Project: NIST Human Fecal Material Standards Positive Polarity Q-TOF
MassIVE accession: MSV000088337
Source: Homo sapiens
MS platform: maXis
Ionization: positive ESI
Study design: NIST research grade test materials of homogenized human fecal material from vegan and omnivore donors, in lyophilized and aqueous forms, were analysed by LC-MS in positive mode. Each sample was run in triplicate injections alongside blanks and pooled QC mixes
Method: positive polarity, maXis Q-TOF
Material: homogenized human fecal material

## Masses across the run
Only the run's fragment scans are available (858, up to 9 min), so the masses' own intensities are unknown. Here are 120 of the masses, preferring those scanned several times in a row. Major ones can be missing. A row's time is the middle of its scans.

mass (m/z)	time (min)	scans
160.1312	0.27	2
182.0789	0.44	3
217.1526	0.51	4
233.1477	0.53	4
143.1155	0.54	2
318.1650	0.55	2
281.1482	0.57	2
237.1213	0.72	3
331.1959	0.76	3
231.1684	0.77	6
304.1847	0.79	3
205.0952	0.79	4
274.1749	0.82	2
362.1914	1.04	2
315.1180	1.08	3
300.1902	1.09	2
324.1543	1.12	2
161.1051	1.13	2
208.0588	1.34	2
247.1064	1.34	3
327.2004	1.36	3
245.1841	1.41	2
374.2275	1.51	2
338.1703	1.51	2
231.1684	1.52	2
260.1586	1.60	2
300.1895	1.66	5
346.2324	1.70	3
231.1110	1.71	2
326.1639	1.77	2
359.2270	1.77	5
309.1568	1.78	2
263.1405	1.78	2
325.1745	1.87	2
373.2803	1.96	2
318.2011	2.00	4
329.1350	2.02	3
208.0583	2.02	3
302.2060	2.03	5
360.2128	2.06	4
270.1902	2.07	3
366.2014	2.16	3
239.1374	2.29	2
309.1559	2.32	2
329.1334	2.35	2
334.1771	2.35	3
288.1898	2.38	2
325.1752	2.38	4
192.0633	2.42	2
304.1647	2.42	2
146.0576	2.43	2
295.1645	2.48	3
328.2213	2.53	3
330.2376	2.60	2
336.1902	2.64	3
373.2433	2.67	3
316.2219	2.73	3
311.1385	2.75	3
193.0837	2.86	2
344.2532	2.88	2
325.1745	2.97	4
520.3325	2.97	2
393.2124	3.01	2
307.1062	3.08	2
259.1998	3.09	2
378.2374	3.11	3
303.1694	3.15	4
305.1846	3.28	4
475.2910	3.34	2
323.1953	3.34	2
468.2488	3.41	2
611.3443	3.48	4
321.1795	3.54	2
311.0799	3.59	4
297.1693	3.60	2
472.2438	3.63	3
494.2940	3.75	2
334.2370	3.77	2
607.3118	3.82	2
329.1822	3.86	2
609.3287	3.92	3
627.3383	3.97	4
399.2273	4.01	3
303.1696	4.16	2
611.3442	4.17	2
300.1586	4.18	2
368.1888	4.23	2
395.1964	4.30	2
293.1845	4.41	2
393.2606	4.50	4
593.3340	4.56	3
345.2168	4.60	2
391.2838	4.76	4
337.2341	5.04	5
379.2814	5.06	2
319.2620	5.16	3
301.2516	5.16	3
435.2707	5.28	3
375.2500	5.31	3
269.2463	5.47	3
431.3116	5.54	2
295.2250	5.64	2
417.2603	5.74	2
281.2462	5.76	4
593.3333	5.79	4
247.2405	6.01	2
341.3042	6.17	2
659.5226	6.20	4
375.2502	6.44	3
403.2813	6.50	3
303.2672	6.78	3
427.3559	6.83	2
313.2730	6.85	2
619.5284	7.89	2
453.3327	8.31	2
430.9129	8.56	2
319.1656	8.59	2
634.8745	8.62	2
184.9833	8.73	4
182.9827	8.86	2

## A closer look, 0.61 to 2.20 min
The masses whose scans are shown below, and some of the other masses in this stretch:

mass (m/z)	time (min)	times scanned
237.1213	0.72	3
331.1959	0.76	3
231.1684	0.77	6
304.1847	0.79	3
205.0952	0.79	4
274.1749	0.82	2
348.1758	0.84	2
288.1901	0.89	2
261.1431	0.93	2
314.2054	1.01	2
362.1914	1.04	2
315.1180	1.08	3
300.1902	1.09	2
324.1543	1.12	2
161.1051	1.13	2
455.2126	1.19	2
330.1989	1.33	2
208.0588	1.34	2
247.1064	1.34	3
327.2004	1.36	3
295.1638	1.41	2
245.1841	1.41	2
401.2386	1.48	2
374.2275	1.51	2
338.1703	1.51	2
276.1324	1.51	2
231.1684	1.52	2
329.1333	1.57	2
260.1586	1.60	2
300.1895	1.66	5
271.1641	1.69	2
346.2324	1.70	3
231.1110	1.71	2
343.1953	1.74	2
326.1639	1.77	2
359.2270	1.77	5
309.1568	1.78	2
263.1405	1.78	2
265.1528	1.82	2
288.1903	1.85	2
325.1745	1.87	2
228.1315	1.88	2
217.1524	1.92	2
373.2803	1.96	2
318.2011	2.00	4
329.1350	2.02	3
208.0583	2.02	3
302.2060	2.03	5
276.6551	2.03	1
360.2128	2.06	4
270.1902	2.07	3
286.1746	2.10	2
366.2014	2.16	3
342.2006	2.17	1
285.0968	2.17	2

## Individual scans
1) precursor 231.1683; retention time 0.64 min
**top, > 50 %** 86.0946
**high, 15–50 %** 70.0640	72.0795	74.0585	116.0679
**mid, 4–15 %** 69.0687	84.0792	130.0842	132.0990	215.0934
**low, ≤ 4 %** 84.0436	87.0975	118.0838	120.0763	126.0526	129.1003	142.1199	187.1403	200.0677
Tentatively H-Ile-Val-OH, CCC(C)C(N)C(=O)NC(C(=O)O)C(C)C or a related isomer (C11H22N2O3, [M+H]+). (p = 0.57). Likely class: Carboxylic acids and derivatives.
Chance of each structure for C11H22N2O3 [M+H]+:
- H-Ile-Val-OH, CCC(C)C(N)C(=O)NC(C(=O)O)C(C)C (0.11)
- Leucylvaline, CC(C)CC(N)C(=O)NC(C(=O)O)C(C)C (0.09)
- none of these (0.80)
Annotated peaks:
- 69.0687 C5H9+
- 70.0640 C4H8N+
- 72.0795 C4H10N+
- 74.0585 C3H8NO+
- 84.0792 C5H10N+
- 86.0946 C5H12N+
- 130.0842 C6H12NO2+

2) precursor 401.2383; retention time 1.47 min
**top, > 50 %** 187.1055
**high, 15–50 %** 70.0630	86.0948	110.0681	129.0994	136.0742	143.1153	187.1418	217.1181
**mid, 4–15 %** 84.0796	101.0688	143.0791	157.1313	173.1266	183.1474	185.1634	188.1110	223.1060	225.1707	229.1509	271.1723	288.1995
C18H33N4O6+; most likely C18H32N4O6 as [M+H]+. No structure assigned. (p = 0.94).
Annotated peaks:
- 84.0796 C5H10N+
- 86.0948 C5H12N+
- 101.0688 C4H9N2O+
- 136.0742 C8H10NO+
- 143.0791 C6H11N2O2+
- 143.1153 C7H15N2O+
- 157.1313 C8H17N2O+
- 173.1266 C8H17N2O2+
- 183.1474 C10H19N2O+
- 185.1634 C10H21N2O+
- 187.1055 C8H15N2O3+
- 187.1418 C9H19N2O2+
- 217.1181 C12H15N3O+•
- 223.1060 C11H15N2O3+
- 229.1509 C11H21N2O3+
- 271.1723 C12H23N4O3+

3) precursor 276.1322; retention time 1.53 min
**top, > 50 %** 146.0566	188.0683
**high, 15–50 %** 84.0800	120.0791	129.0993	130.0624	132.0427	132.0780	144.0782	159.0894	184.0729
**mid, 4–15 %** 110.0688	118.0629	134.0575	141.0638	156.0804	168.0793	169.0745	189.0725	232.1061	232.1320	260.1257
Ion formula C14H18N3O3+; adduct and structure open. (p = 0.92). Likely class: Carboxylic acids and derivatives. May be an in-source fragment.
Annotated peaks:
- 84.0800 C5H10N+
- 118.0629 C8H8N+
- 132.0427 C8H6NO+
- 134.0575 C8H8NO+
- 141.0638 C6H9N2O2+
- 144.0782 C10H10N+
- 159.0894 C10H11N2+
- 168.0793 C12H10N+
- 169.0745 C11H9N2+
- 188.0683 C11H10NO2+
- 232.1061 C12H14N3O2+

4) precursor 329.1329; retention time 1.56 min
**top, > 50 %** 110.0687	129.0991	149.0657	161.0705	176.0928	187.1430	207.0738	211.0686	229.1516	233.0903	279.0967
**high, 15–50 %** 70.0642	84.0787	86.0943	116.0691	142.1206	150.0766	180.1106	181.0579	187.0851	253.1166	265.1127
Probably not a sample metabolite as such: calcium adduct ion, CaC10H27NO8+. (p = 0.52)

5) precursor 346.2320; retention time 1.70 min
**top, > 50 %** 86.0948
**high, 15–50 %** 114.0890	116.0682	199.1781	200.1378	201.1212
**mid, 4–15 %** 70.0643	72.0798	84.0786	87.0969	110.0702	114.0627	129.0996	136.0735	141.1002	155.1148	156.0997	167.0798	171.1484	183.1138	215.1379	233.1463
C16H32N3O5+; most likely C16H31N3O5 as [M+H]+. No structure assigned. (p = 0.94).
Annotated peaks:
- 70.0643 C4H8N+
- 72.0798 C4H10N+
- 86.0948 C5H12N+
- 110.0702 C5H8N3+
- 136.0735 C8H10NO+
- 141.1002 C7H13N2O+
- 156.0997 C8H14NO2+
- 167.0798 C8H11N2O2+
- 171.1484 C9H19N2O+
- 183.1138 C14H15+
- 199.1781 C11H23N2O+
- 200.1378 C9H18N3O2+
- 201.1212 C9H17N2O3+
- 215.1379 C10H19N2O3+
- 233.1463 C10H21N2O4+

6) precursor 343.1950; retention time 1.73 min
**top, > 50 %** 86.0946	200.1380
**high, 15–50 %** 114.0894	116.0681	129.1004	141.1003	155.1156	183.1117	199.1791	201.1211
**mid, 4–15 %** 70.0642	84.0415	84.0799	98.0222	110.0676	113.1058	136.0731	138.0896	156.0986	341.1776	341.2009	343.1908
C15H27N4O5+; most likely C15H26N4O5 as [M+H]+. No structure assigned. (p = 0.97). Likely class: Carboxylic acids and derivatives.
Chance of each structure for C15H26N4O5 [M+H]+:
- Asn-Ile-Pro, CCC(C)C(NC(=O)C(N)CC(N)=O)C(=O)N1CCCC1C(=O)O (0.14)
- Asn-Leu-Pro, CC(C)CC(NC(=O)C(N)CC(N)=O)C(=O)N1CCCC1C(=O)O (0.04)
- none of these (0.82)
Annotated peaks:
- 70.0642 C4H8N+
- 84.0799 C5H10N+
- 86.0946 C5H12N+
- 98.0222 C4H4NO2+
- 113.1058 C6H13N2+
- 114.0894 C6H12NO+
- 129.1004 C6H13N2O+
- 136.0731 C6H8N4+•
- 138.0896 C8H12NO+
- 141.1003 C7H13N2O+
- 155.1156 C8H15N2O+
- 183.1117 C9H15N2O2+
- 199.1791 C11H23N2O+
- 200.1380 C9H18N3O2+
- 201.1211 C9H17N2O3+
- 343.1908 C15H27N4O5+ precursor

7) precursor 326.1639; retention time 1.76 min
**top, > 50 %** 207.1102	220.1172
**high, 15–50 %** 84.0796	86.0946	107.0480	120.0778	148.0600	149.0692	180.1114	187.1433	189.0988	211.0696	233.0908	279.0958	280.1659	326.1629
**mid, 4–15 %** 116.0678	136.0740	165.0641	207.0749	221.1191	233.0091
Small ions: 86.0946 C5H12N+, 84.0796 C5H10N+.

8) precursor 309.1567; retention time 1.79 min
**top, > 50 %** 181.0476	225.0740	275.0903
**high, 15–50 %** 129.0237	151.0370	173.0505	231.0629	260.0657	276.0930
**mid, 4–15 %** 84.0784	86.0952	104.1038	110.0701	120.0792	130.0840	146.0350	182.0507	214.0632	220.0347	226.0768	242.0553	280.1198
Small ions: 86.0952 C5H12N+.

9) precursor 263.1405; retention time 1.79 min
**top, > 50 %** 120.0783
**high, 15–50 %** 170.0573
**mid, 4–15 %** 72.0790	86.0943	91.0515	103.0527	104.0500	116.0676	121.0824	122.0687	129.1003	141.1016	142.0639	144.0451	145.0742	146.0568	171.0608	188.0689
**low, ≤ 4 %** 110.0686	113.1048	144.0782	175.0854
Small ions: 103.0527 C8H7+, 72.0790 C4H10N+.

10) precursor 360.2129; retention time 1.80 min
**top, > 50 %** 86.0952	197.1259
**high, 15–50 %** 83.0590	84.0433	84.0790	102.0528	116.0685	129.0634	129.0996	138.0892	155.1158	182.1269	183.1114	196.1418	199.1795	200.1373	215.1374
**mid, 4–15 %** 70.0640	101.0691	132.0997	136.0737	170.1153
Tentatively Glu-Val-Leu, CC(C)CC(NC(=O)C(NC(=O)C(N)CCC(=O)O)C(C)C)C(=O)O or a related isomer (C16H29N3O6, [M+H]+). (p = 0.51).
Chance of each structure for C16H29N3O6 [M+H]+:
- Glu-Val-Leu, CC(C)CC(NC(=O)C(NC(=O)C(N)CCC(=O)O)C(C)C)C(=O)O (0.11)
- Glu-Leu-Val, CC(C)CC(NC(=O)C(N)CCC(=O)O)C(=O)NC(C(=O)O)C(C)C (0.09)
- Glu-Val-Ile, CCC(C)C(NC(=O)C(NC(=O)C(N)CCC(=O)O)C(C)C)C(=O)O (0.04)
- Glu-Ile-Val, CCC(C)C(NC(=O)C(N)CCC(=O)O)C(=O)NC(C(=O)O)C(C)C (0.04)
- none of these (0.72)
Annotated peaks:
- 70.0640 C4H8N+
- 83.0590 C4H7N2+
- 84.0433 C4H6NO+
- 84.0790 C5H10N+
- 86.0952 C5H12N+
- 101.0691 C4H9N2O+
- 102.0528 C4H8NO2+
- 116.0685 C5H10NO2+
- 129.0634 C5H9N2O2+
- 132.0997 C6H14NO2+
- 136.0737 C8H10NO+
- 138.0892 C8H12NO+
- 155.1158 C8H15N2O+
- 170.1153 C9H16NO2+
- 182.1269 C9H16N3O+
- 183.1114 C9H15N2O2+
- 196.1418 C10H18N3O+
- 197.1259 C10H17N2O2+
- 199.1795 C11H23N2O+
- 200.1373 C9H18N3O2+
- 215.1374 C10H19N2O3+

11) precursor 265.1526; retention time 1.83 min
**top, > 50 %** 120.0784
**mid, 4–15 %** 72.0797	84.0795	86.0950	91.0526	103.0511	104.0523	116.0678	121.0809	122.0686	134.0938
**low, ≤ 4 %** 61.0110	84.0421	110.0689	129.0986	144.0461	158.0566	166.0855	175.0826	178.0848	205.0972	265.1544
C14H21N2O3+; most likely C14H20N2O3 as [M+H]+. No structure assigned. This scan alone may not settle the call. (p = 0.85).
Chance of each structure for C14H20N2O3 [M+H]+:
- CC(C)NCC(=O)NC(Cc1ccccc1)C(=O)O (0.07)
- Valylphenylalanine, CC(C)C(N)C(=O)NC(Cc1ccccc1)C(=O)O (0.04)
- none of these (0.89)
Annotated peaks:
- 72.0797 C4H10N+
- 84.0795 C5H10N+
- 86.0950 C5H12N+
- 91.0526 C7H7+
- 265.1544 C14H21N2O3+ precursor

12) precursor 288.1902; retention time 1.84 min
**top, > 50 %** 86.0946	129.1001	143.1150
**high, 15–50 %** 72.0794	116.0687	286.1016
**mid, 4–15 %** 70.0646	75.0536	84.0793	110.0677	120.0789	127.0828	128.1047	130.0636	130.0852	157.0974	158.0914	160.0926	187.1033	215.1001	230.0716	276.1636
Tentative composition C13H26N3O4+. (p = 0.78).
Annotated peaks:
- 70.0646 C4H8N+
- 72.0794 C4H10N+
- 75.0536 C2H7N2O+
- 84.0793 C5H10N+
- 86.0946 C5H12N+
- 116.0687 C5H10NO2+
- 128.1047 C7H14NO+
- 129.1001 C6H13N2O+
- 130.0636 C9H8N+
- 130.0852 C6H12NO2+
- 158.0914 C6H12N3O2+
- 215.1001 C9H15N2O4+

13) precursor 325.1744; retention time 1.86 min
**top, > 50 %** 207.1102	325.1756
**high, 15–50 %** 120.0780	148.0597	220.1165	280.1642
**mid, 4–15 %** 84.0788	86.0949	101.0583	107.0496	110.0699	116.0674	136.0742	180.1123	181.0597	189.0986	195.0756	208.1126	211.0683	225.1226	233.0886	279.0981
Probably not a sample metabolite as such: calcium adduct ion, CaC12H31NO6+. (p = 0.54)

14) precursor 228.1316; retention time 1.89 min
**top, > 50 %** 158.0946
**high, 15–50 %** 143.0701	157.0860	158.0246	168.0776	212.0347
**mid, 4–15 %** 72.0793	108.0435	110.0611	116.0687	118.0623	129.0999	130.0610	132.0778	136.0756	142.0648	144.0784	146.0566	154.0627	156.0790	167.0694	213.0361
Small ions: 116.0687 C5H10NO2+, 72.0793 C4H10N+.

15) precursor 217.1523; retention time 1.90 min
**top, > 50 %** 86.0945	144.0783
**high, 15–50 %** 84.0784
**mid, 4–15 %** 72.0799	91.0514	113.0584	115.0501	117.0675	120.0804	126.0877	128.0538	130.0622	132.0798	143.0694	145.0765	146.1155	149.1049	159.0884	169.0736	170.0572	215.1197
Tentative composition C10H21N2O3+. The call may need more than this one scan.

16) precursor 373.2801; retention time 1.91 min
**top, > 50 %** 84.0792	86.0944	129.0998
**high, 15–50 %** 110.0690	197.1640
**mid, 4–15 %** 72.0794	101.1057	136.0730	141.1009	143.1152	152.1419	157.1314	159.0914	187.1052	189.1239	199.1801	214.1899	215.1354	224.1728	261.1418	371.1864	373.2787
C18H37N4O4+; most likely C18H36N4O4 as [M+H]+. No structure assigned. (p = 0.80).
Chance of each structure for C18H36N4O4 [M+H]+:
- Lys-Ile-Ile, CCC(C)C(NC(=O)C(NC(=O)C(N)CCCCN)C(C)CC)C(=O)O (0.15)
- Ile-Lys-Ile, CCC(C)C(N)C(=O)NC(CCCCN)C(=O)NC(C(=O)O)C(C)CC (0.14)
- Lys-Ile-Leu, CCC(C)C(NC(=O)C(N)CCCCN)C(=O)NC(CC(C)C)C(=O)O (0.07)
- Lys-Leu-Ile, CCC(C)C(NC(=O)C(CC(C)C)NC(=O)C(N)CCCCN)C(=O)O (0.04)
- Leu-Lys-Ile, CCC(C)C(NC(=O)C(CCCCN)NC(=O)C(N)CC(C)C)C(=O)O (0.04)
- none of these (0.56)
Annotated peaks:
- 72.0794 C4H10N+
- 84.0792 C5H10N+
- 86.0944 C5H12N+
- 101.1057 C5H13N2+
- 110.0690 C5H8N3+
- 129.0998 C6H13N2O+
- 136.0730 C6H8N4+•
- 141.1009 C7H13N2O+
- 152.1419 C10H18N+
- 157.1314 C8H17N2O+
- 187.1052 C8H15N2O3+
- 197.1640 C11H21N2O+
- 214.1899 C11H24N3O+
- 215.1354 C10H19N2O3+
- 224.1728 C12H22N3O+
- 373.2787 C18H37N4O4+ precursor

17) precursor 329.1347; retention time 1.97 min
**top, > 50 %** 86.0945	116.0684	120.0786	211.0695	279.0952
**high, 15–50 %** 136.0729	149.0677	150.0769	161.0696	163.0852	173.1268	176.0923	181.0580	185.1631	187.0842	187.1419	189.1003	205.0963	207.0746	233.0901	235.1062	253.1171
Probably not a sample metabolite as such: calcium adduct ion, CaC10H27NO8+. (p = 0.52)

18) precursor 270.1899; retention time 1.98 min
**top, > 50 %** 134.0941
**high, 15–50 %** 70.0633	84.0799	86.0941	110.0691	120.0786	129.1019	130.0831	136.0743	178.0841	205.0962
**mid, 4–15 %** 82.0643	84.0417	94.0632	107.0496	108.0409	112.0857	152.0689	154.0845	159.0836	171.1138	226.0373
Small ions: 129.1019 C6H13N2O+.

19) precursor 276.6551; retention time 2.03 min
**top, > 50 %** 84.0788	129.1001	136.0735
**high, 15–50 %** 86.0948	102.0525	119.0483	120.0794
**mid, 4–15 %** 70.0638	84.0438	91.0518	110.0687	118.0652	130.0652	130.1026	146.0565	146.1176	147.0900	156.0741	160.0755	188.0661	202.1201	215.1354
Small ions: 70.0638 C4H8N+.

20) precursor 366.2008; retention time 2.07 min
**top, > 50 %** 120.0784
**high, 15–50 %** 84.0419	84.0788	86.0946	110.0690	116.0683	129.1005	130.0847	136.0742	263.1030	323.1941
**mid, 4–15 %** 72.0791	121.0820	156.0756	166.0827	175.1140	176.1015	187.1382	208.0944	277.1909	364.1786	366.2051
C18H28N3O5+; most likely C18H27N3O5 as [M+H]+. No structure assigned. (p = 0.94). Likely class: Polypeptides.
Chance of each structure for C18H27N3O5 [M+H]+:
- Leu-Phe-Ser, CC(C)CC(N)C(=O)NC(Cc1ccccc1)C(=O)NC(CO)C(=O)O (0.15)
- Leu-Ser-Phe, CC(C)CC(N)C(=O)NC(CO)C(=O)NC(Cc1ccccc1)C(=O)O (0.04)
- none of these (0.81)
Annotated peaks:
- 72.0791 C4H10N+
- 86.0946 C5H12N+
- 116.0683 C5H10NO2+
- 129.1005 C6H13N2O+
- 130.0847 C6H12NO2+
- 136.0742 C8H10NO+
- 156.0756 C6H10N3O2+
- 176.1015 C6H14N3O3+
- 208.0944 C11H14NO3+
- 323.1941 C17H27N2O4+

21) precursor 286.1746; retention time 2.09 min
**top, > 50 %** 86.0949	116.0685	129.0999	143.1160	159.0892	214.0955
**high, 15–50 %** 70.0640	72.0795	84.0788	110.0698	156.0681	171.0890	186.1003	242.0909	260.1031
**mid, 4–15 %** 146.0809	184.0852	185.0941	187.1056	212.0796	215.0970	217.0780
C13H24N3O4+; most likely C13H23N3O4 as [M+H]+. No structure assigned. (p = 0.97).
Annotated peaks:
- 70.0640 C4H8N+
- 72.0795 C4H10N+
- 84.0788 C5H10N+
- 86.0949 C5H12N+
- 110.0698 C5H8N3+
- 116.0685 C5H10NO2+
- 129.0999 C6H13N2O+
- 143.1160 C7H15N2O+
- 159.0892 C10H11N2+
- 171.0890 C11H11N2+
- 184.0852 C11H10N3+
- 186.1003 C11H12N3+

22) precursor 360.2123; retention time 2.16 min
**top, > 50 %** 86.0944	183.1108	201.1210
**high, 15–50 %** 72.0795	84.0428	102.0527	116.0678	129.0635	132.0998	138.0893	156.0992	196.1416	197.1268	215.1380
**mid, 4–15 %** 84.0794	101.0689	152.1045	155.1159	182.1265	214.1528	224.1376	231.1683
Tentatively Glu-Val-Leu, CC(C)CC(NC(=O)C(NC(=O)C(N)CCC(=O)O)C(C)C)C(=O)O or a related isomer (C16H29N3O6, [M+H]+). (p = 0.51).
Chance of each structure for C16H29N3O6 [M+H]+:
- Glu-Val-Leu, CC(C)CC(NC(=O)C(NC(=O)C(N)CCC(=O)O)C(C)C)C(=O)O (0.11)
- Glu-Leu-Val, CC(C)CC(NC(=O)C(N)CCC(=O)O)C(=O)NC(C(=O)O)C(C)C (0.09)
- Glu-Val-Ile, CCC(C)C(NC(=O)C(NC(=O)C(N)CCC(=O)O)C(C)C)C(=O)O (0.04)
- Glu-Ile-Val, CCC(C)C(NC(=O)C(N)CCC(=O)O)C(=O)NC(C(=O)O)C(C)C (0.04)
- none of these (0.72)
Annotated peaks:
- 72.0795 C4H10N+
- 84.0428 C4H6NO+
- 84.0794 C5H10N+
- 86.0944 C5H12N+
- 101.0689 C4H9N2O+
- 129.0635 C5H9N2O2+
- 132.0998 C6H14NO2+
- 138.0893 C8H12NO+
- 152.1045 C9H14NO+
- 155.1159 C8H15N2O+
- 156.0992 C8H14NO2+
- 182.1265 C9H16N3O+
- 183.1108 C9H15N2O2+
- 196.1416 C10H18N3O+
- 197.1268 C10H17N2O2+
- 201.1210 C9H17N2O3+
- 214.1528 C10H20N3O2+
- 215.1380 C10H19N2O3+
- 224.1376 C11H18N3O2+
- 231.1683 C11H23N2O3+

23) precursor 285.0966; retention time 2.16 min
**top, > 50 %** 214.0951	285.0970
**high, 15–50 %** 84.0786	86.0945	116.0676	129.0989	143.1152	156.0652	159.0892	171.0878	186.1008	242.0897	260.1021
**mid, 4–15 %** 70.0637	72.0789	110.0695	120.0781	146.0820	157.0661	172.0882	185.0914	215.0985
Tentative composition C14H13N4O3+.

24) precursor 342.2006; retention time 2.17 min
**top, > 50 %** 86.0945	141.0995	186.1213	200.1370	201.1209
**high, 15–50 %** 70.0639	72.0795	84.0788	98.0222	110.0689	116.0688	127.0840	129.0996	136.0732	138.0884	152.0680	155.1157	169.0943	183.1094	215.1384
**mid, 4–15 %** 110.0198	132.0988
Ion formula C16H28N3O5+; adduct and structure open. This ion alone may not settle the call. (p = 0.93).
Annotated peaks:
- 70.0639 C4H8N+
- 72.0795 C4H10N+
- 84.0788 C5H10N+
- 86.0945 C5H12N+
- 98.0222 C4H4NO2+
- 116.0688 C5H10NO2+
- 136.0732 C8H10NO+
- 152.0680 C8H10NO2+
- 155.1157 C8H15N2O+
- 169.0943 C8H13N2O2+
- 186.1213 C8H16N3O2+
- 200.1370 C9H18N3O2+
- 201.1209 C9H17N2O3+
- 215.1384 C13H17N3+•

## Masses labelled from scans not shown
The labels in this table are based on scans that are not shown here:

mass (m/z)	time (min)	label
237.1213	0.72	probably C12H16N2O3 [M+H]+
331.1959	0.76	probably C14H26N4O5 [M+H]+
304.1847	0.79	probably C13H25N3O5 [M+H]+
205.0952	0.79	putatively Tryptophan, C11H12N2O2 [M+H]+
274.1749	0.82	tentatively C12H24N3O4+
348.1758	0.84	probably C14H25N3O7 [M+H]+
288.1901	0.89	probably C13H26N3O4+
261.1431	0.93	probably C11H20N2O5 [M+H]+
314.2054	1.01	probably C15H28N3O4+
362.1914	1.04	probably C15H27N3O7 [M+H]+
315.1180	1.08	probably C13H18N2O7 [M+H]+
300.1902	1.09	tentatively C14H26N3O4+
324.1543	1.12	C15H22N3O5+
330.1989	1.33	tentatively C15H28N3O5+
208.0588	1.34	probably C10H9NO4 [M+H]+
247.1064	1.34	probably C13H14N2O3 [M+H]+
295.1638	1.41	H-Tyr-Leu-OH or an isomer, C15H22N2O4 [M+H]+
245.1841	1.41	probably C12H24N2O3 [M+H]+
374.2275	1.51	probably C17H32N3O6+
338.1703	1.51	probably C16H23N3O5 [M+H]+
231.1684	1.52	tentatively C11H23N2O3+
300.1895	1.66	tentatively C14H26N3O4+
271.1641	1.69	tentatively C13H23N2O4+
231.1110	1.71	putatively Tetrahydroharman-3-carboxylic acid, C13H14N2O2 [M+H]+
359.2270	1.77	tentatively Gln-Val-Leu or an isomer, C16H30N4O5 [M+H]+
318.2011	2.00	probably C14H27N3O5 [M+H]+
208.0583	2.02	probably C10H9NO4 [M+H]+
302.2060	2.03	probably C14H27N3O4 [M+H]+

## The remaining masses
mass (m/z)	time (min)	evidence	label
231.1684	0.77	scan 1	tentatively H-Ile-Val-OH or an isomer, C11H22N2O3 [M+H]+
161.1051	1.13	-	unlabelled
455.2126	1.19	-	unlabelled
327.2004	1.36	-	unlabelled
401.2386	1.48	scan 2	probably C18H32N4O6 [M+H]+
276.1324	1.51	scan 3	C14H18N3O3+
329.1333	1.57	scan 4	probably a calcium adduct ion
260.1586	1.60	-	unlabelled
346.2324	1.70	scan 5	probably C16H31N3O5 [M+H]+
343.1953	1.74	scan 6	probably C15H26N4O5 [M+H]+
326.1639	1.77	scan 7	unlabelled
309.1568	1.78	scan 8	unlabelled
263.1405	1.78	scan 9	unlabelled
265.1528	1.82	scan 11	probably C14H20N2O3 [M+H]+
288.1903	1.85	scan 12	tentatively C13H26N3O4+
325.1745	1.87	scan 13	probably a calcium adduct ion
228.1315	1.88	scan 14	unlabelled
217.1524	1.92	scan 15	tentatively C10H21N2O3+
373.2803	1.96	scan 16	probably C18H36N4O4 [M+H]+
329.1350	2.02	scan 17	probably a calcium adduct ion
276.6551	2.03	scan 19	unlabelled
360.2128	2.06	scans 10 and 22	tentatively Glu-Val-Leu or an isomer, C16H29N3O6 [M+H]+
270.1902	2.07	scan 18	unlabelled
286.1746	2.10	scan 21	probably C13H23N3O4 [M+H]+
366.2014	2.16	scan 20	probably C18H27N3O5 [M+H]+
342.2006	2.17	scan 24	probably C16H28N3O5+
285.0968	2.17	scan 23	tentatively C14H13N4O3+